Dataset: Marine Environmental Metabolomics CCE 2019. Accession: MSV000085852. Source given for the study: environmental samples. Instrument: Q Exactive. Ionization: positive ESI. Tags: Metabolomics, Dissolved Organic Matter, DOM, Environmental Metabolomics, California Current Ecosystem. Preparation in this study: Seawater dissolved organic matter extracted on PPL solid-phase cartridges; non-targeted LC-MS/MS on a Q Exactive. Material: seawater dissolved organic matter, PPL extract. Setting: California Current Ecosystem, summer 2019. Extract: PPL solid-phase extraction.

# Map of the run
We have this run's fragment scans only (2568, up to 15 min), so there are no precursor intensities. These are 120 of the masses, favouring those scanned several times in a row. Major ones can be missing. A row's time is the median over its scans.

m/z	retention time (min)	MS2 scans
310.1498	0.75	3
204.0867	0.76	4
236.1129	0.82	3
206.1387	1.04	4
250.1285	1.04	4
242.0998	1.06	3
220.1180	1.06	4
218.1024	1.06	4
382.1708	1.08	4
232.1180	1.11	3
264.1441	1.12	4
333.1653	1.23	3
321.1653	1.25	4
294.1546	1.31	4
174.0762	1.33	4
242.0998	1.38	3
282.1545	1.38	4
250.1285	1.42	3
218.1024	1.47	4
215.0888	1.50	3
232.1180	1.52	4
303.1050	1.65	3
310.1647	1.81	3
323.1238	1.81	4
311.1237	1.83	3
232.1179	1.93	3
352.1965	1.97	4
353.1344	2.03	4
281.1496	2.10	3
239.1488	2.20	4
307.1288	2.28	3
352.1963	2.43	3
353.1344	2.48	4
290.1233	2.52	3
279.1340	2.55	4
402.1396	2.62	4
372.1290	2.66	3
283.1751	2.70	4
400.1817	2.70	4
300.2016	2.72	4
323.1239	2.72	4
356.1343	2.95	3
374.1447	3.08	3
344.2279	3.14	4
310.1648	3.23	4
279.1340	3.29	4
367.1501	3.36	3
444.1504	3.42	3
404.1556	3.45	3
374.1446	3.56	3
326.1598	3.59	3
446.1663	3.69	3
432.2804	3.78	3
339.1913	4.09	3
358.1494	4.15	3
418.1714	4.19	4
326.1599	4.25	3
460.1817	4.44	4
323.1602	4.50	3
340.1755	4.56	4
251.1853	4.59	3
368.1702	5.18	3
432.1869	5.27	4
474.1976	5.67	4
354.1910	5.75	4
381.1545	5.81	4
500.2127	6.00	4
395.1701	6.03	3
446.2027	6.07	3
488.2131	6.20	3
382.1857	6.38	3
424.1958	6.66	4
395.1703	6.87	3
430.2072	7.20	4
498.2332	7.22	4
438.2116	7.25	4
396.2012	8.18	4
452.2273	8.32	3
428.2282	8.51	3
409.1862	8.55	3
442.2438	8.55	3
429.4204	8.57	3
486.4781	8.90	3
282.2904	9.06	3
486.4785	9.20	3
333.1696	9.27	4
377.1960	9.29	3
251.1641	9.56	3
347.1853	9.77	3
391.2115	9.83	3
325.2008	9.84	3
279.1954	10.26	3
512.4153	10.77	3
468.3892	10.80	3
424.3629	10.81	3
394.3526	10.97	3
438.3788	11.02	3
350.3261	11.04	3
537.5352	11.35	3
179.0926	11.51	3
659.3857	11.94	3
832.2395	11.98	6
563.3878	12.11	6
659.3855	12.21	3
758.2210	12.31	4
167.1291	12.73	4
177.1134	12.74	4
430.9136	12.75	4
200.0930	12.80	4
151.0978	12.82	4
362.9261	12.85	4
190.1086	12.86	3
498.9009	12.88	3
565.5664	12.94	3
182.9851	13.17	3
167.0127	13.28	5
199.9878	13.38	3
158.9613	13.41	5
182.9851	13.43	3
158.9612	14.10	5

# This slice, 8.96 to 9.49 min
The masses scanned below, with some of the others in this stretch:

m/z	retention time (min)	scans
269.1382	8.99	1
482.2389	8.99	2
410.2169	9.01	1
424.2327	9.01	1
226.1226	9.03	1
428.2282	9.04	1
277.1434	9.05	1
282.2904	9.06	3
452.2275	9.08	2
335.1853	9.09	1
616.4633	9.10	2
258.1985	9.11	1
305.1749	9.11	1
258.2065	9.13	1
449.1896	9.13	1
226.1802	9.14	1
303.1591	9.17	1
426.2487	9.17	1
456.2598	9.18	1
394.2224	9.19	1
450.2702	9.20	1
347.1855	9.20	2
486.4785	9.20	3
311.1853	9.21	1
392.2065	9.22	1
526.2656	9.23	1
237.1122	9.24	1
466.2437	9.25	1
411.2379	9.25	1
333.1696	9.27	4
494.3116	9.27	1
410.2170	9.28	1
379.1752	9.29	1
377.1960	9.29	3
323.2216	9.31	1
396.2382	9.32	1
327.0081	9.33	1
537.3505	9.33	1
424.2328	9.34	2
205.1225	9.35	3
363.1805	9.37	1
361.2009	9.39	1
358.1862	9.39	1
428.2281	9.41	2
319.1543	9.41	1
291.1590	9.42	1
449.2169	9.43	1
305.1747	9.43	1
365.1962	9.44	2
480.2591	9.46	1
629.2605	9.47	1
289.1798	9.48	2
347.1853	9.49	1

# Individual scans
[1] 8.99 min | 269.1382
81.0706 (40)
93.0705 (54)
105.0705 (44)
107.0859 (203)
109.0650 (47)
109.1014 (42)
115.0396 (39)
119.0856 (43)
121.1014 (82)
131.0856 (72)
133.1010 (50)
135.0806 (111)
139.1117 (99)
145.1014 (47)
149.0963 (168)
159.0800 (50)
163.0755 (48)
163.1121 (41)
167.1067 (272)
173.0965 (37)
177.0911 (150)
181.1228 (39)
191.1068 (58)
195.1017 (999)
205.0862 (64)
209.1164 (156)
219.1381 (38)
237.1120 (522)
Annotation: Likely formula C14H20O5 ([M+H]+, ion C14H21O5+).
Fragment ions:
  81.0706 C6H9+
  93.0705 C7H9+
  105.0705 C8H9+
  107.0859 C8H11+
  109.0650 C7H9O+
  109.1014 C8H13+
  119.0856 C9H11+
  121.1014 C9H13+
  131.0856 C10H11+
  133.1010 C10H13+
  135.0806 C9H11O+
  139.1117 C9H15O+
  145.1014 C11H13+
  149.0963 C10H13O+
  159.0800 C11H11O+
  163.0755 C10H11O2+
  163.1121 C11H15O+
  167.1067 C10H15O2+
  177.0911 C11H13O2+ (C3H8O3 lost)
  191.1068 C12H15O2+ (C2H6O3 lost)
  195.1017 C11H15O3+ (C3H6O2 lost)
  205.0862 C12H13O3+
  237.1120 C13H17O4+ (CH4O lost)

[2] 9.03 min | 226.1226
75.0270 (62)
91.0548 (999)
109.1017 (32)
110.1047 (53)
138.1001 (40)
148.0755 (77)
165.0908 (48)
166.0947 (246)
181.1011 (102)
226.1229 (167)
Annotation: The ion is C15H16NO+.
Fragment ions:
  91.0548 C7H7+
  148.0755 C9H10NO+ (C6H6 lost)
  181.1011 C14H13+ (CH3NO lost)
  226.1229 C15H16NO+ (precursor)

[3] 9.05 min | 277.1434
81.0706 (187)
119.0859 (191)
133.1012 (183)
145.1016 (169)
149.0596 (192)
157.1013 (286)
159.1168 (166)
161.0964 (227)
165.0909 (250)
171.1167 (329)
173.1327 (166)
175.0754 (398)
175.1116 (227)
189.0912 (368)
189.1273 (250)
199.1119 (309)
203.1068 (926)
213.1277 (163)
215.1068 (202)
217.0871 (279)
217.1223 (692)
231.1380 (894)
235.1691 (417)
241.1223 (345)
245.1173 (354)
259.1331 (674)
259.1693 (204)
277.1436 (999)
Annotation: The ion is C16H21O4+.
Fragment ions:
  81.0706 C6H9+
  119.0859 C9H11+
  133.1012 C10H13+
  145.1016 C11H13+
  149.0596 C9H9O2+
  157.1013 C12H13+
  159.1168 C12H15+
  161.0964 C11H13O+
  165.0909 C10H13O2+
  171.1167 C13H15+
  173.1327 C13H17+
  175.0754 C11H11O2+
  175.1116 C12H15O+
  189.0912 C12H13O2+ (C4H8O2 lost)
  189.1273 C13H17O+ (C3H4O3 lost)
  199.1119 C14H15O+ (C2H6O3 lost)
  203.1068 C13H15O2+ (C3H6O2 lost)
  213.1277 C15H17O+ (CH2O2 + H2O lost)
  215.1068 C14H15O2+ (C2H6O2 lost)
  217.0871 C13H13O3+ (C3H8O lost)
  217.1223 C14H17O2+ (C2H4O2 lost)
  231.1380 C15H19O2+ (CH2O2 lost)
  241.1223 C16H17O2+ (2 H2O lost)
  245.1173 C15H17O3+ (CH4O lost)
  259.1331 C16H19O3+ (H2O lost)
  277.1436 C16H21O4+ (precursor)

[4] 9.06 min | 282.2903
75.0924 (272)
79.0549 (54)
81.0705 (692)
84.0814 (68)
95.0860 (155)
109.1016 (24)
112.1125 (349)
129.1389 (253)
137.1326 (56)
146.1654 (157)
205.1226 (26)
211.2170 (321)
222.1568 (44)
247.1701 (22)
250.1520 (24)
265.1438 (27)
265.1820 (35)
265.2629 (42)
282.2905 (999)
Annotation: Likely formula C17H35N3 ([M+H]+, ion C17H36N3+).
Fragment ions:
  75.0924 C3H11N2+
  79.0549 C6H7+
  81.0705 C6H9+
  84.0814 C5H10N+
  95.0860 C7H11+
  112.1125 C7H14N+
  129.1389 C7H17N2+
  137.1326 C10H17+
  146.1654 C7H20N3+
  211.2170 C13H27N2+ (C4H9N lost)
  282.2905 C17H36N3+ (precursor)
Chance of each structure for C17H35N3 [M+H]+:
  CC(C)=CCCC(C)=CCNCCCNCCCCN (in silico) 8%
  CC(C)=CCCC(C)=CCNCCCCNCCCN (in silico) 6%
  something else 86%

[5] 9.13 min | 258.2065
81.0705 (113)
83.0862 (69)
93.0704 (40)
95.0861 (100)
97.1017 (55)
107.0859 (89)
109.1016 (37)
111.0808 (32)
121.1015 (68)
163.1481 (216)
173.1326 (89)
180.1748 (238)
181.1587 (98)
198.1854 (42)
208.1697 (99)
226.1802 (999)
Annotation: The ion is C14H28NO3+.
Fragment ions:
  81.0705 C6H9+
  83.0862 C6H11+
  95.0861 C7H11+
  97.1017 C7H13+
  107.0859 C8H11+
  121.1015 C9H13+
  163.1481 C12H19+
  173.1326 C13H17+
  180.1748 C12H22N+ (C2H6O3 lost)
  181.1587 C12H21O+ (C2H7NO2 lost)
  198.1854 C12H24NO+ (C2H4O2 lost)
  208.1697 C13H22NO+
  226.1802 C13H24NO2+ (CH4O lost)

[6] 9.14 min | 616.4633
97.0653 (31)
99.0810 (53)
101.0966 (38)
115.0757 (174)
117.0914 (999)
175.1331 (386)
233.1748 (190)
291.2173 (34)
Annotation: [M+NH4]+ of C30H62O11: PPG (10), CC(O)COC(C)COC(C)COC(C)COC(C)COC(C)COC(C)COC(C)COC(C)COC(C)CO, or an isomer much like it.
Fragment ions:
  99.0810 C6H11O+
  115.0757 C6H11O2+
  117.0914 C6H13O2+
  175.1331 C9H19O3+
  233.1748 C12H25O4+
Chance of each structure for C30H62O11 [M+NH4]+:
  PPG (10), CC(O)COC(C)COC(C)COC(C)COC(C)COC(C)COC(C)COC(C)COC(C)COC(C)CO 47%
  CC(O)COC(C)COC(C)COC(C)COC(C)COCC(C)OCC(C)OCC(C)OCC(C)OCC(C)O 10%
  something else 43%

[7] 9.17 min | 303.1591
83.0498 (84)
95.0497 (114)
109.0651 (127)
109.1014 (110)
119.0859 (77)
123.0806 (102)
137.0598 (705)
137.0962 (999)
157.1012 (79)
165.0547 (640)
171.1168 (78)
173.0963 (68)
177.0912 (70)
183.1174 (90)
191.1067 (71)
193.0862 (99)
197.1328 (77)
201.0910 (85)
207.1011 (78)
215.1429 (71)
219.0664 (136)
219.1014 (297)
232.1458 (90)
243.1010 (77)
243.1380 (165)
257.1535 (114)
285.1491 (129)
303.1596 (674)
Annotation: The ion is C18H23O4+.
Fragment ions:
  83.0498 C5H7O+
  95.0497 C6H7O+
  109.0651 C7H9O+
  109.1014 C8H13+
  119.0859 C9H11+
  123.0806 C8H11O+
  137.0598 C8H9O2+
  137.0962 C9H13O+
  157.1012 C12H13+
  165.0547 C9H9O3+
  171.1168 C13H15+
  173.0963 C12H13O+
  177.0912 C11H13O2+
  183.1174 C14H15+
  191.1067 C12H15O2+
  193.0862 C11H13O3+
  197.1328 C15H17+
  201.0910 C13H13O2+
  215.1429 C15H19O+ (C3H4O3 lost)
  219.0664 C12H11O4+ (C6H12 lost)
  219.1014 C13H15O3+ (C5H8O lost)
  243.1380 C16H19O2+ (C2H4O2 lost)
  257.1535 C17H21O2+ (CH2O2 lost)
  285.1491 C18H21O3+ (H2O lost)
  303.1596 C18H23O4+ (precursor)

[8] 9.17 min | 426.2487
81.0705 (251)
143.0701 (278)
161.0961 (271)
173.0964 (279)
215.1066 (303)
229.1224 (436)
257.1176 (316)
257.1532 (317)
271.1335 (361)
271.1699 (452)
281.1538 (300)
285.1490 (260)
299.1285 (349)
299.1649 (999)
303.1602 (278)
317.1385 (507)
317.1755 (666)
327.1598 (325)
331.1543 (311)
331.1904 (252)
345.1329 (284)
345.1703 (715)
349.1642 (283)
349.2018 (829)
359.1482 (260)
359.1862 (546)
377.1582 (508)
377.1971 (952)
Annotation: Likely formula C22H32O7 ([M+NH4]+, ion C22H36NO7+).
Fragment ions:
  81.0705 C6H9+
  143.0701 C7H11O3+
  161.0961 C11H13O+
  173.0964 C12H13O+
  215.1066 C14H15O2+
  229.1224 C15H17O2+
  281.1538 C19H21O2+
  299.1649 C19H23O3+
  317.1755 C19H25O4+
  327.1598 C20H23O4+
  331.1543 C19H23O5+
  331.1904 C20H27O4+
  345.1703 C20H25O5+
  349.2018 C20H29O5+ (C2H7NO2 lost)
  359.1862 C21H27O5+
  377.1971 C21H29O6+

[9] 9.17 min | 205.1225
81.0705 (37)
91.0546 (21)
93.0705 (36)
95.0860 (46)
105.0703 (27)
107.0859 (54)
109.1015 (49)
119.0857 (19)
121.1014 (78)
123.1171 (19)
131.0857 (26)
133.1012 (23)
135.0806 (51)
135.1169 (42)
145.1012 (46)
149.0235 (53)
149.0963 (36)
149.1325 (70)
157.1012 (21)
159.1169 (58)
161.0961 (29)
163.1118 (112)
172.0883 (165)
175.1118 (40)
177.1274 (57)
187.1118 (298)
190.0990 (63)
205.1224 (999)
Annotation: The ion is C13H17O2+.
Fragment ions:
  81.0705 C6H9+
  91.0546 C7H7+
  93.0705 C7H9+
  95.0860 C7H11+
  105.0703 C8H9+
  107.0859 C8H11+ (C5H6O2 lost)
  109.1015 C8H13+ (C5H4O2 lost)
  119.0857 C9H11+ (C4H6O2 lost)
  121.1014 C9H13+ (C4H4O2 lost)
  123.1171 C9H15+ (C4H2O2 lost)
  131.0857 C10H11+ (C3H6O2 lost)
  133.1012 C10H13+ (C3H4O2 lost)
  135.0806 C9H11O+ (C4H6O lost)
  135.1169 C10H15+ (C3H2O2 lost)
  145.1012 C11H13+ (C2H4O2 lost)
  149.0963 C10H13O+ (C3H4O lost)
  149.1325 C11H17+ (C2O2 lost)
  157.1012 C12H13+ (CH4O2 lost)
  159.1169 C12H15+ (CH2O2 lost)
  161.0961 C11H13O+ (C2H4O lost)
  163.1118 C11H15O+ (C2H2O lost)
  172.0883 C12H12O+•
  175.1118 C12H15O+ (CH2O lost)
  177.1274 C12H17O+ (CO lost)
  187.1118 C13H15O+ (H2O lost)
  190.0990 C12H14O2+•
  205.1224 C13H17O2+ (precursor)

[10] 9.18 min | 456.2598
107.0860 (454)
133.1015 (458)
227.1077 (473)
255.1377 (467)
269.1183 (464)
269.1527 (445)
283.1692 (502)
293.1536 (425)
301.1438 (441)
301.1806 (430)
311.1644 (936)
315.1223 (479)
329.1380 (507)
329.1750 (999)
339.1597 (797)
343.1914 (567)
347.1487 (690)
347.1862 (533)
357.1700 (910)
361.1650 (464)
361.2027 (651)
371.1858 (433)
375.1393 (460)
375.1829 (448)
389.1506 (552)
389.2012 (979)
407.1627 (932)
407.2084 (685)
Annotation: Likely formula C23H34O8 ([M+NH4]+, ion C23H38NO8+).
Fragment ions:
  107.0860 C8H11+
  133.1015 C10H13+
  227.1077 C15H15O2+
  293.1536 C20H21O2+
  311.1644 C20H23O3+
  329.1750 C20H25O4+
  339.1597 C21H23O4+
  343.1914 C21H27O4+
  347.1862 C20H27O5+
  357.1700 C21H25O5+
  361.1650 C20H25O6+
  361.2027 C21H29O5+
  371.1858 C22H27O5+
  407.2084 C22H31O7+

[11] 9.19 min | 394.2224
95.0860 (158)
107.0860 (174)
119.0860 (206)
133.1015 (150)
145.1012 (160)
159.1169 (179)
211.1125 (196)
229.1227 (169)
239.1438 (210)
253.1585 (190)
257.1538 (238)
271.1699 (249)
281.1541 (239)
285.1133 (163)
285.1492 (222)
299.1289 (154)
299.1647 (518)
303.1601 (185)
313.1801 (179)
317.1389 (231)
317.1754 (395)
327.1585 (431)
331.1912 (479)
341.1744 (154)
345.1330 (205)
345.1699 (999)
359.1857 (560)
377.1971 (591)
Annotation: Likely formula C21H28O6 ([M+NH4]+, ion C21H32NO6+).
Fragment ions:
  95.0860 C7H11+
  107.0860 C8H11+
  119.0860 C9H11+
  133.1015 C10H13+
  145.1012 C11H13+
  159.1169 C12H15+
  211.1125 C15H15O+
  229.1227 C15H17O2+
  257.1538 C17H21O2+
  271.1699 C18H23O2+
  281.1541 C19H21O2+
  285.1492 C18H21O3+
  299.1289 C18H19O4+
  299.1647 C19H23O3+
  303.1601 C18H23O4+ (C3H9NO2 lost)
  313.1801 C20H25O3+
  317.1389 C18H21O5+
  317.1754 C19H25O4+ (C2H7NO2 lost)
  331.1912 C20H27O4+ (CH5NO2 lost)
  345.1699 C20H25O5+
  359.1857 C21H27O5+ (H2O + NH3 lost)
  377.1971 C21H29O6+ (NH3 lost)

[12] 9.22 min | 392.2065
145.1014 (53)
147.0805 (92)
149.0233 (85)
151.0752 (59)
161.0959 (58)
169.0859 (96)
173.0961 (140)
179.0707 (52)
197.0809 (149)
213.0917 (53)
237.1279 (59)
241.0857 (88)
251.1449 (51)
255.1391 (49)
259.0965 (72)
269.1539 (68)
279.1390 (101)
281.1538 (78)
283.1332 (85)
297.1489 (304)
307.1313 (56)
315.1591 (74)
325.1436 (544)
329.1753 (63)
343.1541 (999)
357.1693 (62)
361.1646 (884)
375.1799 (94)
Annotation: Likely formula C21H26O6 ([M+NH4]+, ion C21H30NO6+).
Fragment ions:
  145.1014 C11H13+
  147.0805 C10H11O+
  149.0233 C8H5O3+
  151.0752 C9H11O2+
  161.0959 C11H13O+
  169.0859 C9H13O3+
  173.0961 C12H13O+
  179.0707 C10H11O3+
  197.0809 C10H13O4+
  213.0917 C14H13O2+
  255.1391 C17H19O2+
  259.0965 C15H15O4+
  269.1539 C18H21O2+
  279.1390 C19H19O2+
  281.1538 C19H21O2+
  283.1332 C18H19O3+
  297.1489 C19H21O3+
  315.1591 C19H23O4+ (C2H7NO2 lost)
  325.1436 C20H21O4+
  329.1753 C20H25O4+ (CH5NO2 lost)
  343.1541 C20H23O5+
  361.1646 C20H25O6+ (CH5N lost)

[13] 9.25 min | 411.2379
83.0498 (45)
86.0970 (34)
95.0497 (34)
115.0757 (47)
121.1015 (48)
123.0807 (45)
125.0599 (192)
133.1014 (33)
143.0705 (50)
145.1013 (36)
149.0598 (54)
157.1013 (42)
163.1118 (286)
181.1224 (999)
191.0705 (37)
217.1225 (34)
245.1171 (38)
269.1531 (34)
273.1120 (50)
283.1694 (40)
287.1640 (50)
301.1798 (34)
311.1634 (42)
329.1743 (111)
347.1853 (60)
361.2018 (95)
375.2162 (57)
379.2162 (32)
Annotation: Likely formula C22H34O7 ([M+H]+, ion C22H35O7+).
Fragment ions:
  83.0498 C5H7O+
  115.0757 C6H11O2+
  121.1015 C9H13+
  123.0807 C8H11O+
  125.0599 C7H9O2+
  143.0705 C7H11O3+
  149.0598 C9H9O2+
  157.1013 C12H13+
  163.1118 C11H15O+
  181.1224 C11H17O2+
  283.1694 C19H23O2+
  347.1853 C20H27O5+
  361.2018 C21H29O5+

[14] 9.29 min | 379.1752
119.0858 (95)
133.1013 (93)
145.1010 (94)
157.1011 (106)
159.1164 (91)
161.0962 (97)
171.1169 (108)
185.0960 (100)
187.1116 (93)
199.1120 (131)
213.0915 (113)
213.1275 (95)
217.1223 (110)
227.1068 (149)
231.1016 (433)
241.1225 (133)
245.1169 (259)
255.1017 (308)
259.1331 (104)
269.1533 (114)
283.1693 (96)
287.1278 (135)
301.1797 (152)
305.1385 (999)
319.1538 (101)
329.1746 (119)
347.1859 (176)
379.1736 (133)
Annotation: Likely formula C20H26O7 ([M+H]+, ion C20H27O7+).
Fragment ions:
  119.0858 C9H11+
  133.1013 C10H13+
  145.1010 C11H13+
  157.1011 C12H13+
  159.1164 C12H15+
  161.0962 C11H13O+
  171.1169 C13H15+
  185.0960 C13H13O+
  187.1116 C13H15O+
  199.1120 C14H15O+
  213.0915 C14H13O2+
  213.1275 C15H17O+
  217.1223 C14H17O2+
  227.1068 C15H15O2+
  231.1016 C14H15O3+
  241.1225 C16H17O2+
  259.1331 C16H19O3+
  283.1693 C19H23O2+ (CH4O5 lost)
  287.1278 C17H19O4+ (C3H8O3 lost)
  301.1797 C19H25O3+ (CH2O4 lost)
  305.1385 C17H21O5+ (C3H6O2 lost)
  379.1736 C20H27O7+ (precursor)
Chance of each structure for C20H26O7 [M+H]+:
  COC(=O)CC1OC(=O)C=C2C3(C)CCCC(C)(C(C)=O)C3C(O)C3OC213 18%
  something else 82%

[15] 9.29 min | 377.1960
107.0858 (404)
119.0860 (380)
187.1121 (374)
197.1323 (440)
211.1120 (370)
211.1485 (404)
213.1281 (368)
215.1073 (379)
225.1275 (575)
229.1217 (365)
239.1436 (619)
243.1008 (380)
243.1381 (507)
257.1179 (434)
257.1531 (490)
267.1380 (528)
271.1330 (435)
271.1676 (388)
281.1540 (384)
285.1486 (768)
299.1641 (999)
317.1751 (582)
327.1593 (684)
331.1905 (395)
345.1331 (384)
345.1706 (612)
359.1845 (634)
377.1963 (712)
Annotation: The ion is C21H29O6+.
Fragment ions:
  107.0858 C8H11+
  119.0860 C9H11+
  187.1121 C13H15O+
  197.1323 C15H17+
  211.1120 C15H15O+
  211.1485 C16H19+
  213.1281 C15H17O+
  215.1073 C14H15O2+
  225.1275 C16H17O+
  239.1436 C17H19O+
  243.1381 C16H19O2+
  257.1179 C16H17O3+
  267.1380 C18H19O2+
  271.1330 C17H19O3+
  281.1540 C19H21O2+
  285.1486 C18H21O3+ (C3H8O3 lost)
  299.1641 C19H23O3+ (C2H6O3 lost)
  317.1751 C19H25O4+ (C2H4O2 lost)
  327.1593 C20H23O4+
  331.1905 C20H27O4+ (CH2O2 lost)
  345.1706 C20H25O5+ (CH4O lost)
  377.1963 C21H29O6+ (precursor)

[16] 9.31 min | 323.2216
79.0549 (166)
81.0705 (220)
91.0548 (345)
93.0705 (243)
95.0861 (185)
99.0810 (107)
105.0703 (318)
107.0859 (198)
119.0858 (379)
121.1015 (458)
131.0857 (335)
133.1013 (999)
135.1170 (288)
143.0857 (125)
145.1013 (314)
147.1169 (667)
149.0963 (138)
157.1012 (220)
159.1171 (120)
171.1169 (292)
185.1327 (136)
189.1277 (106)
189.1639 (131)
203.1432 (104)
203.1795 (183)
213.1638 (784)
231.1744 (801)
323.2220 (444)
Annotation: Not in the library, but it fragments like Dehydroepiandrosterone (CC12CCC3C(CC=C4CC(O)CCC43C)C1CCC2=O) offset by +34.0055 = +H2O2. (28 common, 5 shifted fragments) Ion C19H31O4+, neutral C19H30O4. The scaffold is a hypothesis.
Fragment ions:
  79.0549 C6H7+
  81.0705 C6H9+
  91.0548 C7H7+
  93.0705 C7H9+
  95.0861 C7H11+
  105.0703 C8H9+
  107.0859 C8H11+
  119.0858 C9H11+
  121.1015 C9H13+
  131.0857 C10H11+
  133.1013 C10H13+
  135.1170 C10H15+
  143.0857 C11H11+
  145.1013 C11H13+
  147.1169 C11H15+
  157.1012 C12H13+
  159.1171 C12H15+
  171.1169 C13H15+
  213.1638 C16H21+
  231.1744 C16H23O+ (C3H8O3 lost)
  323.2220 C19H31O4+ (precursor)

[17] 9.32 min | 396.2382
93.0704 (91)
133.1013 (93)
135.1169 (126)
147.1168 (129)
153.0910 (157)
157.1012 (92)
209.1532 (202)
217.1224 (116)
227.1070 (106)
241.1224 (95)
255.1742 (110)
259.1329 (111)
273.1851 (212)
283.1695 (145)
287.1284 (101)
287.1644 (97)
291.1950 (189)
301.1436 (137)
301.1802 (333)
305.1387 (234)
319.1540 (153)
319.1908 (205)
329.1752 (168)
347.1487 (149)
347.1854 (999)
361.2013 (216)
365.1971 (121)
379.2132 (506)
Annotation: Likely formula C21H30O6 ([M+NH4]+, ion C21H34NO6+).
Fragment ions:
  93.0704 C7H9+
  133.1013 C10H13+
  135.1169 C10H15+
  147.1168 C11H15+
  153.0910 C9H13O2+
  157.1012 C12H13+
  217.1224 C14H17O2+
  255.1742 C18H23O+
  273.1851 C18H25O2+
  283.1695 C19H23O2+
  287.1644 C18H23O3+
  301.1436 C18H21O4+
  301.1802 C19H25O3+
  319.1540 C18H23O5+
  319.1908 C19H27O4+ (C2H7NO2 lost)
  329.1752 C20H25O4+
  347.1854 C20H27O5+
  361.2013 C21H29O5+ (H2O + NH3 lost)
  365.1971 C20H29O6+ (CH5N lost)
  379.2132 C21H31O6+ (NH3 lost)

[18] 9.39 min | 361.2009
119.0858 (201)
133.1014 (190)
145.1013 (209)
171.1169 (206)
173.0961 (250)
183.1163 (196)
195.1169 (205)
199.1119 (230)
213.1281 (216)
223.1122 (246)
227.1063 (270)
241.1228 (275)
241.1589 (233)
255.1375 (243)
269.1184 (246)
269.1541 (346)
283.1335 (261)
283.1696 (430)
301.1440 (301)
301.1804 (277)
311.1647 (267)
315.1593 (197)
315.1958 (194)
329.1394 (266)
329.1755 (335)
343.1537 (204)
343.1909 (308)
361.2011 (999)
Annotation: Appears at about the same time as scan 17, and together they fit one molecule, C21H30O6, as [M+NH4]+ there and [M+H-H2O]+ here. The ion is then C21H29O5+.
Fragment ions:
  119.0858 C9H11+
  133.1014 C10H13+
  145.1013 C11H13+
  171.1169 C13H15+
  173.0961 C12H13O+
  195.1169 C15H15+
  199.1119 C14H15O+
  213.1281 C15H17O+
  241.1228 C16H17O2+
  241.1589 C17H21O+
  269.1541 C18H21O2+ (C3H8O3 lost)
  283.1335 C18H19O3+
  283.1696 C19H23O2+ (C2H6O3 lost)
  301.1440 C18H21O4+ (C3H8O lost)
  301.1804 C19H25O3+ (C2H4O2 lost)
  311.1647 C20H23O3+
  315.1593 C19H23O4+ (C2H6O lost)
  315.1958 C20H27O3+ (CH2O2 lost)
  329.1755 C20H25O4+ (CH4O lost)
  343.1909 C21H27O4+ (H2O lost)
  361.2011 C21H29O5+ (precursor)

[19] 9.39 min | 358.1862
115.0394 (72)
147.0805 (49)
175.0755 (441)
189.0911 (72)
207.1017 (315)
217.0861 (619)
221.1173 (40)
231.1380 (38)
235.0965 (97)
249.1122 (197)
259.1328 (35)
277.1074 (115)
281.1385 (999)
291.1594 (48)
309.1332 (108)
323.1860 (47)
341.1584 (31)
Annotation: Likely formula C17H24O7 ([M+NH4]+, ion C17H28NO7+).
Fragment ions:
  115.0394 C5H7O3+
  147.0805 C10H11O+
  175.0755 C11H11O2+
  189.0911 C12H13O2+
  207.1017 C12H15O3+
  221.1173 C13H17O3+
  249.1122 C14H17O4+
  277.1074 C15H17O5+
  281.1385 C15H21O5+ (C2H7NO2 lost)
  309.1332 C16H21O6+

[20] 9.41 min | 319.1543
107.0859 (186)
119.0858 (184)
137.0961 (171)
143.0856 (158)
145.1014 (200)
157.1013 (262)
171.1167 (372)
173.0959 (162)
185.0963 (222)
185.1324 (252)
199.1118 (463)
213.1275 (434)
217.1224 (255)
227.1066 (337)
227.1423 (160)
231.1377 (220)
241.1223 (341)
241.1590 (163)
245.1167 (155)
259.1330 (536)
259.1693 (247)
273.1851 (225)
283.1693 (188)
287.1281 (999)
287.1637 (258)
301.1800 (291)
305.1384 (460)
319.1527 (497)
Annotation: The ion is C18H23O5+.
Fragment ions:
  107.0859 C8H11+
  119.0858 C9H11+
  137.0961 C9H13O+
  143.0856 C11H11+
  145.1014 C11H13+
  157.1013 C12H13+
  171.1167 C13H15+
  173.0959 C12H13O+
  185.0963 C13H13O+
  185.1324 C14H17+
  199.1118 C14H15O+
  213.1275 C15H17O+
  217.1224 C14H17O2+
  227.1066 C15H15O2+ (C3H8O3 lost)
  241.1223 C16H17O2+ (C2H6O3 lost)
  241.1590 C17H21O+ (CH2O4 lost)
  259.1330 C16H19O3+ (C2H4O2 lost)
  287.1281 C17H19O4+ (CH4O lost)
  305.1384 C17H21O5+ (CH2 lost)
  319.1527 C18H23O5+ (precursor)

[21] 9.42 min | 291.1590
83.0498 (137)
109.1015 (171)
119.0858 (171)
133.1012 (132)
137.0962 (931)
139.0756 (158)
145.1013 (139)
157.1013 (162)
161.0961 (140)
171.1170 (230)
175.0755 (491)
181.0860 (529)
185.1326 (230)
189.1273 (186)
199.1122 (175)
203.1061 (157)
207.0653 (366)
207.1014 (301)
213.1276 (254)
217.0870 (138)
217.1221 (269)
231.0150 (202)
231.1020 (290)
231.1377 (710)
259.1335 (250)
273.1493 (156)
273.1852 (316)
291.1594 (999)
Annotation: The ion is C17H23O4+.
Fragment ions:
  83.0498 C5H7O+
  109.1015 C8H13+
  119.0858 C9H11+
  133.1012 C10H13+
  137.0962 C9H13O+
  139.0756 C8H11O2+
  145.1013 C11H13+
  157.1013 C12H13+
  161.0961 C11H13O+
  171.1170 C13H15+
  175.0755 C11H11O2+
  181.0860 C10H13O3+
  185.1326 C14H17+
  189.1273 C13H17O+
  199.1122 C14H15O+ (C3H8O3 lost)
  207.0653 C11H11O4+ (C6H12 lost)
  207.1014 C12H15O3+ (C5H8O lost)
  213.1276 C15H17O+ (C2H6O3 lost)
  217.0870 C13H13O3+ (C4H10O lost)
  217.1221 C14H17O2+ (C3H6O2 lost)
  231.1020 C14H15O3+ (C3H8O lost)
  259.1335 C16H19O3+ (CH4O lost)
  273.1493 C17H21O3+ (H2O lost)
  291.1594 C17H23O4+ (precursor)

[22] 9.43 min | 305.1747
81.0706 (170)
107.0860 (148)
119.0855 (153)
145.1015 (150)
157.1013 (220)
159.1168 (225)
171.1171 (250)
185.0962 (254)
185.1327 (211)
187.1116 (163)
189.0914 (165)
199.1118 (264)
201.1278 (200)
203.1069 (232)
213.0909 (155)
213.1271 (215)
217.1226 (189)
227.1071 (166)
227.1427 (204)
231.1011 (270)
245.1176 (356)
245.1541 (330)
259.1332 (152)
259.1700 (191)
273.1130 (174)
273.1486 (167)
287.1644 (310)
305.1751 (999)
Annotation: The ion is C18H25O4+.
Fragment ions:
  81.0706 C6H9+
  107.0860 C8H11+
  119.0855 C9H11+
  145.1015 C11H13+
  157.1013 C12H13+
  159.1168 C12H15+
  171.1171 C13H15+
  185.0962 C13H13O+
  185.1327 C14H17+
  187.1116 C13H15O+
  189.0914 C12H13O2+
  199.1118 C14H15O+
  201.1278 C14H17O+
  203.1069 C13H15O2+
  213.1271 C15H17O+ (C3H8O3 lost)
  217.1226 C14H17O2+ (C4H8O2 lost)
  227.1071 C15H15O2+
  245.1176 C15H17O3+ (C3H8O lost)
  245.1541 C16H21O2+ (C2H4O2 lost)
  259.1332 C16H19O3+ (C2H6O lost)
  259.1700 C17H23O2+ (CH2O2 lost)
  273.1486 C17H21O3+ (CH4O lost)
  287.1644 C18H23O3+ (H2O lost)
  305.1751 C18H25O4+ (precursor)

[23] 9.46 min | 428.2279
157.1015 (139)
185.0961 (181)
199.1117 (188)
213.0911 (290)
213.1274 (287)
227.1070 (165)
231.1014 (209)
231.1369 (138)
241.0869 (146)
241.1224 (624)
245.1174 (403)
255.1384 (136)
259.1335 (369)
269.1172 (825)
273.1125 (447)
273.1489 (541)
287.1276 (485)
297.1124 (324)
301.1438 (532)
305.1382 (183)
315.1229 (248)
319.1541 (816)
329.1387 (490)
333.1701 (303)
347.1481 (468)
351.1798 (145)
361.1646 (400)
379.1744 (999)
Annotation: Likely formula C21H30O8 ([M+NH4]+, ion C21H34NO8+).
Fragment ions:
  157.1015 C12H13+
  185.0961 C13H13O+
  199.1117 C14H15O+
  213.0911 C14H13O2+
  213.1274 C15H17O+
  227.1070 C15H15O2+
  231.1014 C14H15O3+
  297.1124 C18H17O4+
  301.1438 C18H21O4+
  315.1229 C18H19O5+
  319.1541 C18H23O5+
  329.1387 C19H21O5+
  333.1701 C19H25O5+
  361.1646 C20H25O6+

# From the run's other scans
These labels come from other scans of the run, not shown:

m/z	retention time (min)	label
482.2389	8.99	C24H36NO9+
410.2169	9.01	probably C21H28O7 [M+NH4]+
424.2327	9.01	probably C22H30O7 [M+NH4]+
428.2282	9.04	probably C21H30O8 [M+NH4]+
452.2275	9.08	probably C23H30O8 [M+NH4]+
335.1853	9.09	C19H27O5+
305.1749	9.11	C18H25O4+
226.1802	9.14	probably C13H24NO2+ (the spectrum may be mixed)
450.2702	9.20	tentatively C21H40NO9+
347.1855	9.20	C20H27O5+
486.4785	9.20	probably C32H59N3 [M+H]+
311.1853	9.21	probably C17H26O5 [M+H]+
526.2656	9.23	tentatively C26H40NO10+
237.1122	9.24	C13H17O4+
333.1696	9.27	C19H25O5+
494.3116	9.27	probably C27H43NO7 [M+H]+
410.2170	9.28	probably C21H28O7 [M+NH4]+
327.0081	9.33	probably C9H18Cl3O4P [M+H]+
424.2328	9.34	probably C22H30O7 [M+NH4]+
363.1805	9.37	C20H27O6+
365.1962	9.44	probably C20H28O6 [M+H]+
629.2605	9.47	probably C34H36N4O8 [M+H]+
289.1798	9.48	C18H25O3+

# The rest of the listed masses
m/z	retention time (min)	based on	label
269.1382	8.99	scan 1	probably C14H20O5 [M+H]+
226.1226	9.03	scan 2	C15H16NO+
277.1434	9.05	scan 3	C16H21O4+
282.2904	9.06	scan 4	probably C17H35N3 [M+H]+
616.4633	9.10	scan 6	PPG (10) or an isomer, C30H62O11 [M+NH4]+, usually a lab contaminant
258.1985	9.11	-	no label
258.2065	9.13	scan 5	C14H28NO3+
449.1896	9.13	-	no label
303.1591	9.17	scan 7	C18H23O4+
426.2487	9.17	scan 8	probably C22H32O7 [M+NH4]+
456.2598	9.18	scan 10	probably C23H34O8 [M+NH4]+
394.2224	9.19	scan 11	probably C21H28O6 [M+NH4]+
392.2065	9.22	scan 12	probably C21H26O6 [M+NH4]+
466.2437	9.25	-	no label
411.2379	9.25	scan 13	probably C22H34O7 [M+H]+
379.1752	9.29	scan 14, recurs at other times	probably C20H26O7 [M+H]+ (perhaps background, or a peak's tail)
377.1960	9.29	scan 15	C21H29O6+
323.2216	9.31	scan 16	C19H31O4+
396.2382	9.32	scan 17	probably C21H30O6 [M+NH4]+
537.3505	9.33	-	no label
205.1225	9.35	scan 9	C13H17O2+
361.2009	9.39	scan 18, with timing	probably [M+H-H2O]+ of the molecule that gives 396.2382 (C21H30O6)
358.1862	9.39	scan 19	probably C17H24O7 [M+NH4]+
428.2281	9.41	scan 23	probably C21H30O8 [M+NH4]+
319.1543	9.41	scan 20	C18H23O5+
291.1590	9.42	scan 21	C17H23O4+
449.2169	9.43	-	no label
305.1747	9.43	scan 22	C18H25O4+
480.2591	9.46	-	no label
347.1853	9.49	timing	probably [M+H-H2O]+ of the molecule that gives 365.1962 (C20H28O6)

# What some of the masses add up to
- At 9.32 min, 2 masses probably come from one molecule, C21H30O6: 396.2382 [M+NH4]+ and 361.2009 [M+H-H2O]+.
- At 9.44 min, 2 masses probably come from one molecule, C20H28O6: 365.1962 [M+H]+ and 347.1853 [M+H-H2O]+.